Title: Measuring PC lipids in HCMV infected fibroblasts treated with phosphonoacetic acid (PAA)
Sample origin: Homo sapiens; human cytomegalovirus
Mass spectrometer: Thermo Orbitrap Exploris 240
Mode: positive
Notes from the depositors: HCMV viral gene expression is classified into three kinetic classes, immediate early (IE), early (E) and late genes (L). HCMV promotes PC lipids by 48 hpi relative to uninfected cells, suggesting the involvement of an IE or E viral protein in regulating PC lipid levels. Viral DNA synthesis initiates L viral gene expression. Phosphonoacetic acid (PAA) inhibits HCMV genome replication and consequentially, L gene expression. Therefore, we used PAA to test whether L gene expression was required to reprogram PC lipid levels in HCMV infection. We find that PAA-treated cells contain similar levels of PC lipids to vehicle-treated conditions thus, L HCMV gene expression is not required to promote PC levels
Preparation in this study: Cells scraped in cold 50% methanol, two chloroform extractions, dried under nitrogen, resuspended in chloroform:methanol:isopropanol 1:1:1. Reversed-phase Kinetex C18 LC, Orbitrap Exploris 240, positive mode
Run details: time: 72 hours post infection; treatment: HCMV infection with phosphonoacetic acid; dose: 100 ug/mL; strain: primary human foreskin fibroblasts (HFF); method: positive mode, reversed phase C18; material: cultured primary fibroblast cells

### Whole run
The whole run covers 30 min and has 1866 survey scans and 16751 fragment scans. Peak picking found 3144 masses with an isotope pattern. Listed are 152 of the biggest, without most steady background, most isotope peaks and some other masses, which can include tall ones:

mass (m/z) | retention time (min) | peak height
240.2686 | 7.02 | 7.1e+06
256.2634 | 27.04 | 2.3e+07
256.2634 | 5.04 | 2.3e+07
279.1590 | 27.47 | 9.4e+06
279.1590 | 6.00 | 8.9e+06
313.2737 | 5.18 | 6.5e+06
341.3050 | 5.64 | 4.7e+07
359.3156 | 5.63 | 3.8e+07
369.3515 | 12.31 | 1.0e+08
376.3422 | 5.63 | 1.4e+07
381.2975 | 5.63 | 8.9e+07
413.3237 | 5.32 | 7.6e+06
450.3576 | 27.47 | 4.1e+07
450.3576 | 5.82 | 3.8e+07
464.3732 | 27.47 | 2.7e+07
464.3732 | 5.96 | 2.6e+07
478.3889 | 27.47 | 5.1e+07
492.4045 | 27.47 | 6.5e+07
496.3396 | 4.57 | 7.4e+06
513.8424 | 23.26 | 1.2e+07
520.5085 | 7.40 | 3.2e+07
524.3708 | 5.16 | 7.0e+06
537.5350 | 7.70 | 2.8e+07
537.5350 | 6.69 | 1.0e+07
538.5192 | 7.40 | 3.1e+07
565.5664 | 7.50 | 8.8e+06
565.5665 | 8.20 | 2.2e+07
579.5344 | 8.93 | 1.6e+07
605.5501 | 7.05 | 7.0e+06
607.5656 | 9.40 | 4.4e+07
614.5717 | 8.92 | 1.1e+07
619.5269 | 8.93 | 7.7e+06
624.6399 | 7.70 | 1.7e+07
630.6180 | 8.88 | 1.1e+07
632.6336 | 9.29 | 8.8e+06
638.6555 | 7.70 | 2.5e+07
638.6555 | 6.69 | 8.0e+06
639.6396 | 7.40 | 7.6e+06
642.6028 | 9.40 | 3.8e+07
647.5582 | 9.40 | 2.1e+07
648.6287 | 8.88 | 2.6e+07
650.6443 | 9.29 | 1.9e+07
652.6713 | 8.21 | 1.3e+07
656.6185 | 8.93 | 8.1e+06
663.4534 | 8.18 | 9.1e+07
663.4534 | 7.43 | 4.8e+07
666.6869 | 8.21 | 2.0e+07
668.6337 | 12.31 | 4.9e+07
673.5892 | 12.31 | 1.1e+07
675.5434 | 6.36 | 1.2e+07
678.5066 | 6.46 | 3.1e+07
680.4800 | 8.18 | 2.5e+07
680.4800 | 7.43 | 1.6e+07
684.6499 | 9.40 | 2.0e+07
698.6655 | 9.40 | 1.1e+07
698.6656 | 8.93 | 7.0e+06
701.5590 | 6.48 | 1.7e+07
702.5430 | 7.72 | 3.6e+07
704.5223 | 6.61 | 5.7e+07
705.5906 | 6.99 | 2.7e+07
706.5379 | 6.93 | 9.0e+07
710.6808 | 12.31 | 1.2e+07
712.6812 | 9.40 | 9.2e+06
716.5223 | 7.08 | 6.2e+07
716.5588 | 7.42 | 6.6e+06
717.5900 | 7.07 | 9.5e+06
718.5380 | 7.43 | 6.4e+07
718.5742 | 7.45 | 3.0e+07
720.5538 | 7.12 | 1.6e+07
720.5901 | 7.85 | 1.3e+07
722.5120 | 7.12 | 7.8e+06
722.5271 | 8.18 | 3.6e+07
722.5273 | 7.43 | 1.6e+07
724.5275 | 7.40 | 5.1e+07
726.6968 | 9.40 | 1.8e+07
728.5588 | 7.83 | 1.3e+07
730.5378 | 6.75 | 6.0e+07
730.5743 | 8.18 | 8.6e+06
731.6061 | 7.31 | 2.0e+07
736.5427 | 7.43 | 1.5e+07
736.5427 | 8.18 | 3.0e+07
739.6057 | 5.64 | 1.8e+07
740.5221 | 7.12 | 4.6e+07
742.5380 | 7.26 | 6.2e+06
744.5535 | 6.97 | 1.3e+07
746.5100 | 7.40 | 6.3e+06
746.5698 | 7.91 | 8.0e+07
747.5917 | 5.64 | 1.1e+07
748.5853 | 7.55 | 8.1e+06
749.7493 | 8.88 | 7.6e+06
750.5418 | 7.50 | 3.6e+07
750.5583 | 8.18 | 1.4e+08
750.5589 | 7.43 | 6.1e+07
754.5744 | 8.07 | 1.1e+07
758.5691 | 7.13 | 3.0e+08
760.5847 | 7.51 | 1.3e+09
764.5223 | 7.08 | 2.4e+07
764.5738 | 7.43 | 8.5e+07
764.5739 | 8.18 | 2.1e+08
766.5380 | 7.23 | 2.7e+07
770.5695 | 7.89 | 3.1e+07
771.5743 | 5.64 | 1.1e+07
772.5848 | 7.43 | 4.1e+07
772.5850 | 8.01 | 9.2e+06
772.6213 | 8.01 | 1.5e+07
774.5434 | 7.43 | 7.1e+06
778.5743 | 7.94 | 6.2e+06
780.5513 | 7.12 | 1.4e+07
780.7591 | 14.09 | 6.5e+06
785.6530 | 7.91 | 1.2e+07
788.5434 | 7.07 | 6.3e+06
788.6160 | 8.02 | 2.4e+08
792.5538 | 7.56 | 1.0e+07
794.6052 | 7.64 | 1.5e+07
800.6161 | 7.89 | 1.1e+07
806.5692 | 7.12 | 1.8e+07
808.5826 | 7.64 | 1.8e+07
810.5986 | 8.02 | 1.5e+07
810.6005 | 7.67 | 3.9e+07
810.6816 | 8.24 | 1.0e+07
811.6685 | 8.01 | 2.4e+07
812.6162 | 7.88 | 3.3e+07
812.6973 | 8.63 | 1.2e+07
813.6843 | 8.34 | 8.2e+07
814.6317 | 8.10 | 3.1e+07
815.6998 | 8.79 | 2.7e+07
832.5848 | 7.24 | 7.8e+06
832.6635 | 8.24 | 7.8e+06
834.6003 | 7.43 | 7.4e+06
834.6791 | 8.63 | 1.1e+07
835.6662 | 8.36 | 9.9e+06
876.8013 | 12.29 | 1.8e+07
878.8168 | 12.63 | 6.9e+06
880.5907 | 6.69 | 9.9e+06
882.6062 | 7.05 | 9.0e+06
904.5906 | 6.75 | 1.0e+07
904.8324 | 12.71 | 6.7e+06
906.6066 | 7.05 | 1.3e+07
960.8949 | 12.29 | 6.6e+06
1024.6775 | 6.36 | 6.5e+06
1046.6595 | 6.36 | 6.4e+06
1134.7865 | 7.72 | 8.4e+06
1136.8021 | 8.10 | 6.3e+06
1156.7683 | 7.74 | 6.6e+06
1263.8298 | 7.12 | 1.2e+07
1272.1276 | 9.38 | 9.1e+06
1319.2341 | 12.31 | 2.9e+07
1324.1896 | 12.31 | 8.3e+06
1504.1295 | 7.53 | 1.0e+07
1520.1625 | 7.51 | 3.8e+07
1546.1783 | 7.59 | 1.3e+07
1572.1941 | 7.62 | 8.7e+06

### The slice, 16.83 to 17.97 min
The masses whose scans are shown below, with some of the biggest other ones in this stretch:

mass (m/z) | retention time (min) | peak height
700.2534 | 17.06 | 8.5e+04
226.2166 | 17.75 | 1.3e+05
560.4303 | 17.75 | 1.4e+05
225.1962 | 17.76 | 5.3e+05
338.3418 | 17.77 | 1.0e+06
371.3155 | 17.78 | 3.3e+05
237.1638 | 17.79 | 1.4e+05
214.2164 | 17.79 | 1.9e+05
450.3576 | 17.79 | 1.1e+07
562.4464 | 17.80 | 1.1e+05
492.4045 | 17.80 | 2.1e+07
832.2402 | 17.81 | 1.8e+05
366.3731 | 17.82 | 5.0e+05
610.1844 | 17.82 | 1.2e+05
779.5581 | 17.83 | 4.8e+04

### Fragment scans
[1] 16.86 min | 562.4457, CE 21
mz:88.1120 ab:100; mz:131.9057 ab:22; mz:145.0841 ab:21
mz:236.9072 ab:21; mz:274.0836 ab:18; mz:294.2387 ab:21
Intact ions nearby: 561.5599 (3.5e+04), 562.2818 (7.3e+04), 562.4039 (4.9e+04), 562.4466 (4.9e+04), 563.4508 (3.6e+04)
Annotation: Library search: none. Ranked ion formulas (unconfirmed): C34H60NO5+, score 0.13. The spectrum may be mixed.

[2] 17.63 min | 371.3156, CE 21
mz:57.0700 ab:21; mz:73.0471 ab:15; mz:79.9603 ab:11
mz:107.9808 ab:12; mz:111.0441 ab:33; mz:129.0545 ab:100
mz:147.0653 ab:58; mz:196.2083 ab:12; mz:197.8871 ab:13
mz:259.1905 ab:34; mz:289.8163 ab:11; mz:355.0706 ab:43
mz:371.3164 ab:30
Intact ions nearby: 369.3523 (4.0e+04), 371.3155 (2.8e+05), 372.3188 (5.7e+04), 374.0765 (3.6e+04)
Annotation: Likely Di(2-ethylhexyl) adipate, CCCCC(CC)COC(=O)CCCCC(=O)OCC(CC)CCCC (C22H42O4, [M+H]+). (p = 0.88).
Peaks: 371.3164 C22H43O4+ precursor; 259.1905 C14H27O4+ (C8H16 lost); 147.0653 C6H11O4+; 129.0545 C6H9O3+; 111.0441 C6H7O2+; 57.0700 C4H9+
Structure candidates for C22H42O4 [M+H]+, most likely first: Di(2-ethylhexyl) adipate, CCCCC(CC)COC(=O)CCCCC(=O)OCC(CC)CCCC (88%); Dioctyl adipate, CCCCCCCCOC(=O)CCCCC(=O)OCCCCCCCC (3%); other (9%)

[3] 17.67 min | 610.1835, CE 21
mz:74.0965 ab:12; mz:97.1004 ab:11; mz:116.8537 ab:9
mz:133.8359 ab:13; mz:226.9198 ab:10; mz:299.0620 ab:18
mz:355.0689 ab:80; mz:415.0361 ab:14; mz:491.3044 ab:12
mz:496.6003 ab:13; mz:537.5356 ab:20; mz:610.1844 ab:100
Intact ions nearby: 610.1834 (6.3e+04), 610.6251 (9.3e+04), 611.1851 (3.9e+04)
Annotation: Likely siloxane background ion. A better scan would help confirm this. (p = 0.93) The spectrum may be mixed.

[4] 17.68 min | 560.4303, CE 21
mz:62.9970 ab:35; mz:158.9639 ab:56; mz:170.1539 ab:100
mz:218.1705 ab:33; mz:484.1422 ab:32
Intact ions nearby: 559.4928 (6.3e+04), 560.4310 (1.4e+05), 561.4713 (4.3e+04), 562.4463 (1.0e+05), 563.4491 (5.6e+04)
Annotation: Tentative composition C34H58NO5+. A better scan would help confirm this. Much of the strong signal is not assigned to this ion.

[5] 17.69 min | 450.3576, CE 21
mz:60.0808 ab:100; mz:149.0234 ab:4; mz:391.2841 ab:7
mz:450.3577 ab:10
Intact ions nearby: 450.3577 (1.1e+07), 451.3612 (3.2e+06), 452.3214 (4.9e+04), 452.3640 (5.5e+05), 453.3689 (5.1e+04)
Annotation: Ion formula C27H48NO4+; adduct and structure open. (p = 0.97).
Peaks: 450.3577 C27H48NO4+ precursor; 391.2841 C24H39O4+ (C3H9N lost); 149.0234 C8H5O3+; 60.0808 C3H10N+

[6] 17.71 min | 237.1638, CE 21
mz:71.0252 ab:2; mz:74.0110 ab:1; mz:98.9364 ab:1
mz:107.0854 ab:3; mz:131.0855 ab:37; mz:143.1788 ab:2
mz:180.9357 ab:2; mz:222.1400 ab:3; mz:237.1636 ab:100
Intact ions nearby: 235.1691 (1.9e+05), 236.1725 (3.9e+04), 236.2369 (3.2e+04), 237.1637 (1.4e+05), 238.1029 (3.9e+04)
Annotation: Ion formula C18H21+; adduct and structure open. (p = 0.99).
Peaks: 237.1636 C18H21+ precursor; 131.0855 C10H11+ (C8H10 lost); 107.0854 C8H11+ (C10H10 lost)
Structure candidates, most likely first: 1,1-bis(3,5-dimethylphenyl)ethanol, Cc1cc(C)cc(C(C)(O)c2cc(C)cc(C)c2)c1 as [M+H-H2O]+ (8%); 4-[1-(3,4-dimethylphenyl)ethenyl]-1,2-dimethylbenzene, C=C(c1ccc(C)c(C)c1)c1ccc(C)c(C)c1 as [M+H]+ (5%); 1-[1-(3,5-dimethylphenyl)ethenyl]-3,5-dimethylbenzene, C=C(c1cc(C)cc(C)c1)c1cc(C)cc(C)c1 as [M+H]+ (4%); 1,1-bis(2,5-dimethylphenyl)ethanol, Cc1ccc(C)c(C(C)(O)c2cc(C)ccc2C)c1 as [M+H-H2O]+ (3%); other (80%)

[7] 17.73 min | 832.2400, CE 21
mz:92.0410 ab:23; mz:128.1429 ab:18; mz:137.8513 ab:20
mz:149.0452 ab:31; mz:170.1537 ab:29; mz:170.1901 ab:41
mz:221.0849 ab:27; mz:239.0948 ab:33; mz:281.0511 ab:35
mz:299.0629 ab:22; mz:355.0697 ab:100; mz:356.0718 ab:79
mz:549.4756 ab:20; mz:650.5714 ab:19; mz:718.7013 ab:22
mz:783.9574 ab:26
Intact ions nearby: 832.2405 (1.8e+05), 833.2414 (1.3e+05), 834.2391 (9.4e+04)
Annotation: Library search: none. No confident formula.

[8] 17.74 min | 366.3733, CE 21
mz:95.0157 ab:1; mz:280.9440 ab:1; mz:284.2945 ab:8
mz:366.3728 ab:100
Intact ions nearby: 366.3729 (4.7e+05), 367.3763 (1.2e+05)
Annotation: Ion formula C24H48NO+; adduct and structure open. (p = 0.96).
Peaks: 366.3728 C24H48NO+ precursor; 284.2945 C18H38NO+ (C6H10 lost)
Structure candidates for C24H47NO [M+H]+, most likely first: N-cyclohexyloctadecanamide, CCCCCCCCCCCCCCCCCC(=O)NC1CCCCC1 (14%); other (86%)

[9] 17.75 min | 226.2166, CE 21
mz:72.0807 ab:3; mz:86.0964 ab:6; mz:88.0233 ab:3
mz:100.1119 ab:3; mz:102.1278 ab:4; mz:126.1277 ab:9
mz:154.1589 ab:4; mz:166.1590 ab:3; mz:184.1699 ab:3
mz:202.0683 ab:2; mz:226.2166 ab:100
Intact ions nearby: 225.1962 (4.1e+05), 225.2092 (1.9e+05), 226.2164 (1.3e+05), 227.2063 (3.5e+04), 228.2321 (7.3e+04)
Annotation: Tentative composition C14H28NO+. (p = 0.84).
Peaks: 226.2166 C14H28NO+ precursor; 184.1699 C11H22NO+ (C3H6 lost); 166.1590 C11H20N+ (C3H8O lost); 154.1589 C10H20N+ (C4H8O lost); 126.1277 C8H16N+ (C6H12O lost); 102.1278 C6H16N+ (C8H12O lost); 100.1119 C6H14N+ (C8H14O lost); 86.0964 C5H12N+ (C9H16O lost); 72.0807 C4H10N+ (C10H18O lost)

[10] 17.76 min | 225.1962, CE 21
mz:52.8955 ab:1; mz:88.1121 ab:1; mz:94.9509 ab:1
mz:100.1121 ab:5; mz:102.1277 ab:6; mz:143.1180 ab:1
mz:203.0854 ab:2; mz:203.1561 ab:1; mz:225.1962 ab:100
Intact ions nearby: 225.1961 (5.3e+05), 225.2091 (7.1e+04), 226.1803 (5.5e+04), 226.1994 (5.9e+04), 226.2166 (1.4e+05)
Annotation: Best structure, with high confidence: Dicyclohexylurea, O=C(NC1CCCCC1)NC1CCCCC1 (C13H24N2O, [M+H]+). (p = 0.91).
Peaks: 225.1962 C13H25N2O+ precursor; 143.1180 C7H15N2O+ (C6H10 lost); 102.1277 C6H16N+ (C7H9NO lost); 100.1121 C6H14N+ (C7H11NO lost); 88.1121 C5H14N+ (C8H11NO lost)
Structure candidates for C13H24N2O [M+H]+, most likely first: Dicyclohexylurea, O=C(NC1CCCCC1)NC1CCCCC1 (91%); other (9%)

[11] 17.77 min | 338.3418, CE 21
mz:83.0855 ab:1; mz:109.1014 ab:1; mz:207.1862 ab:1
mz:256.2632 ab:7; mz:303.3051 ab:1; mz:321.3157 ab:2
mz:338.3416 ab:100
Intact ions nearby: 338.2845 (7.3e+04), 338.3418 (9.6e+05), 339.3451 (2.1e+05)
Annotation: Ion C22H44NO+, likely [M+H]+ of C22H43NO; structure open. (p = 0.74).
Peaks: 338.3416 C22H44NO+ precursor; 321.3157 C22H41O+ (NH3 lost); 303.3051 C22H39+ (H2O + NH3 lost); 256.2632 C16H34NO+ (C6H10 lost); 109.1014 C8H13+; 83.0855 C6H11+
Structure candidates for C22H43NO [M+H]+, most likely first: N-cyclohexylhexadecanamide, CCCCCCCCCCCCCCCC(=O)NC1CCCCC1 (11%); other (89%)

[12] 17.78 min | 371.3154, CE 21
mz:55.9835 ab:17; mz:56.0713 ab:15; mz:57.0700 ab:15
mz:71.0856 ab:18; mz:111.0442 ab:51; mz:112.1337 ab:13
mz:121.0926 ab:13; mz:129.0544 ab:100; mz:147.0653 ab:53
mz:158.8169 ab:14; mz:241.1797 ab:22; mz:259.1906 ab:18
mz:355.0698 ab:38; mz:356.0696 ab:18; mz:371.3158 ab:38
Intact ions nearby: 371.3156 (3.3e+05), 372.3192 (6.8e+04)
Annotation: [M+H]+ of C22H42O4. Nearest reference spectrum Di(2-ethylhexyl) adipate, C(C)CCC(CC)COC(=O)CCCCC(=O)OCC(CC)CCCC; the fit is partial, so an isomer is as likely.
Peaks: 371.3158 C22H43O4+ precursor; 259.1906 C14H27O4+ (C8H16 lost); 241.1797 C14H25O3+ (C8H18O lost); 147.0653 C6H11O4+; 129.0544 C6H9O3+; 111.0442 C6H7O2+; 71.0856 C5H11+; 57.0700 C4H9+

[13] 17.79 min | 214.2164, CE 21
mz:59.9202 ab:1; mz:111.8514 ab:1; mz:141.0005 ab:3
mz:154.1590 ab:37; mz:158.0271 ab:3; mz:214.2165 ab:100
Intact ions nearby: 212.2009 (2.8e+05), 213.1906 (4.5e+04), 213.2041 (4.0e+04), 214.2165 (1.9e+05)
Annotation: Ion C13H28NO+, likely [M+H]+ of C13H27NO; structure open. (p = 0.94).
Peaks: 214.2165 C13H28NO+ precursor; 154.1590 C10H20N+ (C3H8O lost)

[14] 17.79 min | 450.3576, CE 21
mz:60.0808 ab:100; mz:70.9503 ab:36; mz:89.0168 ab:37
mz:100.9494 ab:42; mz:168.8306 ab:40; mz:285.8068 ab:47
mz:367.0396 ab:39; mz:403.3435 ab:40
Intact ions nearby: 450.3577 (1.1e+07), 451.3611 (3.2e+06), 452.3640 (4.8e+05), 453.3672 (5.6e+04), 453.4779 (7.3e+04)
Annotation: Ion formula C27H48NO4+; adduct and structure open. A better scan would help confirm this. Much of the strong signal is not assigned to this ion.

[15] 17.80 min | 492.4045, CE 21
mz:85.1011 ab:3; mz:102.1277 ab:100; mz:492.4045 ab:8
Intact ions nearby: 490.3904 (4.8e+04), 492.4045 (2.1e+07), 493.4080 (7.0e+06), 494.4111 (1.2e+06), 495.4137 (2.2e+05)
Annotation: Tentative composition C30H54NO4+. A better scan would help confirm this. (p = 0.80)

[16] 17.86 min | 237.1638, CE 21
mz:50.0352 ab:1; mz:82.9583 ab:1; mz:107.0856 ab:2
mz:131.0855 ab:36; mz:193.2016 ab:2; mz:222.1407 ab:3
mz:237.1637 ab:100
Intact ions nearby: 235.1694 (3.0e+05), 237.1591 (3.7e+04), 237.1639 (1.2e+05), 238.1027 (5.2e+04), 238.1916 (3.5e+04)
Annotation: Ion formula C18H21+; adduct and structure open. (p = 0.99).
Peaks: 237.1637 C18H21+ precursor; 131.0855 C10H11+ (C8H10 lost); 107.0856 C8H11+ (C10H10 lost)

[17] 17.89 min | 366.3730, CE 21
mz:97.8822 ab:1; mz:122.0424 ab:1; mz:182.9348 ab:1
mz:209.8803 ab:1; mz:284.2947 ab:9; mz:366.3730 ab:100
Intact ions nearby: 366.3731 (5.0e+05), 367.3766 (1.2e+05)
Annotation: Ion formula C24H48NO+; adduct and structure open. (p = 0.96).
Peaks: 366.3730 C24H48NO+ precursor; 284.2947 C18H38NO+ (C6H10 lost)
Structure candidates for C24H47NO [M+H]+, most likely first: N-cyclohexyloctadecanamide, CCCCCCCCCCCCCCCCCC(=O)NC1CCCCC1 (8%); N-(3-ethylcyclobutyl)octadecanamide, CCCCCCCCCCCCCCCCCC(=O)NC1CC(CC)C1 (3%); other (89%)

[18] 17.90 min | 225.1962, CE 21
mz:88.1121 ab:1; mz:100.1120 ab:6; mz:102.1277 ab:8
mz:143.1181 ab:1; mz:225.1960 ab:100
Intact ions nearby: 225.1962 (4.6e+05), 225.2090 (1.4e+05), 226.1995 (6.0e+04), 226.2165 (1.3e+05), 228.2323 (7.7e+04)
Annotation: Best structure, with high confidence: Dicyclohexylurea, O=C(NC1CCCCC1)NC1CCCCC1 (C13H24N2O, [M+H]+). (p = 0.92).
Peaks: 225.1960 C13H25N2O+ precursor; 143.1181 C7H15N2O+ (C6H10 lost); 102.1277 C6H16N+ (C7H9NO lost); 100.1120 C6H14N+ (C7H11NO lost); 88.1121 C5H14N+ (C8H11NO lost)
Structure candidates for C13H24N2O [M+H]+, most likely first: Dicyclohexylurea, O=C(NC1CCCCC1)NC1CCCCC1 (92%); other (8%)

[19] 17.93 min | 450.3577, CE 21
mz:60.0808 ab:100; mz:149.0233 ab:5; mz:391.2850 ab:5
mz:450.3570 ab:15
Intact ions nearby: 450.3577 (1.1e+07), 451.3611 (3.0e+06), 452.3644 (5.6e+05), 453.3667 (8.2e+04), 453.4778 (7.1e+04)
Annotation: Ion formula C27H48NO4+; adduct and structure open. (p = 0.97).
Peaks: 450.3570 C27H48NO4+ precursor; 391.2850 C24H39O4+ (C3H9N lost); 149.0233 C8H5O3+; 60.0808 C3H10N+

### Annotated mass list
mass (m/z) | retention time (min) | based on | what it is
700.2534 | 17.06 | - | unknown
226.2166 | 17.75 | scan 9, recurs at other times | tentatively C14H28NO+ (perhaps background, or a peak's tail)
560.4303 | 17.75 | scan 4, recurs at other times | tentatively C34H58NO5+ (the spectrum may be mixed) (perhaps background, or a peak's tail)
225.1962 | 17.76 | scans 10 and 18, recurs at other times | Dicyclohexylurea, C13H24N2O [M+H]+, usually a lab contaminant (perhaps background, or a peak's tail)
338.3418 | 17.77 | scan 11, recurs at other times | probably C22H43NO [M+H]+ (perhaps background, or a peak's tail)
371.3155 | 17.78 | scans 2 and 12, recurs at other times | likely Di(2-ethylhexyl) adipate, C22H42O4 [M+H]+, usually a lab contaminant (perhaps background, or a peak's tail)
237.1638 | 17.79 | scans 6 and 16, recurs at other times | C18H21+ (perhaps background, or a peak's tail)
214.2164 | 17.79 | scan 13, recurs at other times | probably C13H27NO [M+H]+ (perhaps background, or a peak's tail)
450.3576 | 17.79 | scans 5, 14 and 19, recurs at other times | C27H48NO4+ (perhaps background, or a peak's tail)
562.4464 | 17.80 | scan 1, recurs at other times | unknown (perhaps background, or a peak's tail)
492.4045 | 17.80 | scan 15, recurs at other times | tentatively C30H54NO4+ (perhaps background, or a peak's tail)
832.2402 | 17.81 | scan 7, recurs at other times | unknown (perhaps background, or a peak's tail)
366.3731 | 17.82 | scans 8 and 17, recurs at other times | C24H48NO+ (perhaps background, or a peak's tail)
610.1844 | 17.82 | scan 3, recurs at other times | probably a siloxane background ion (perhaps background, or a peak's tail)
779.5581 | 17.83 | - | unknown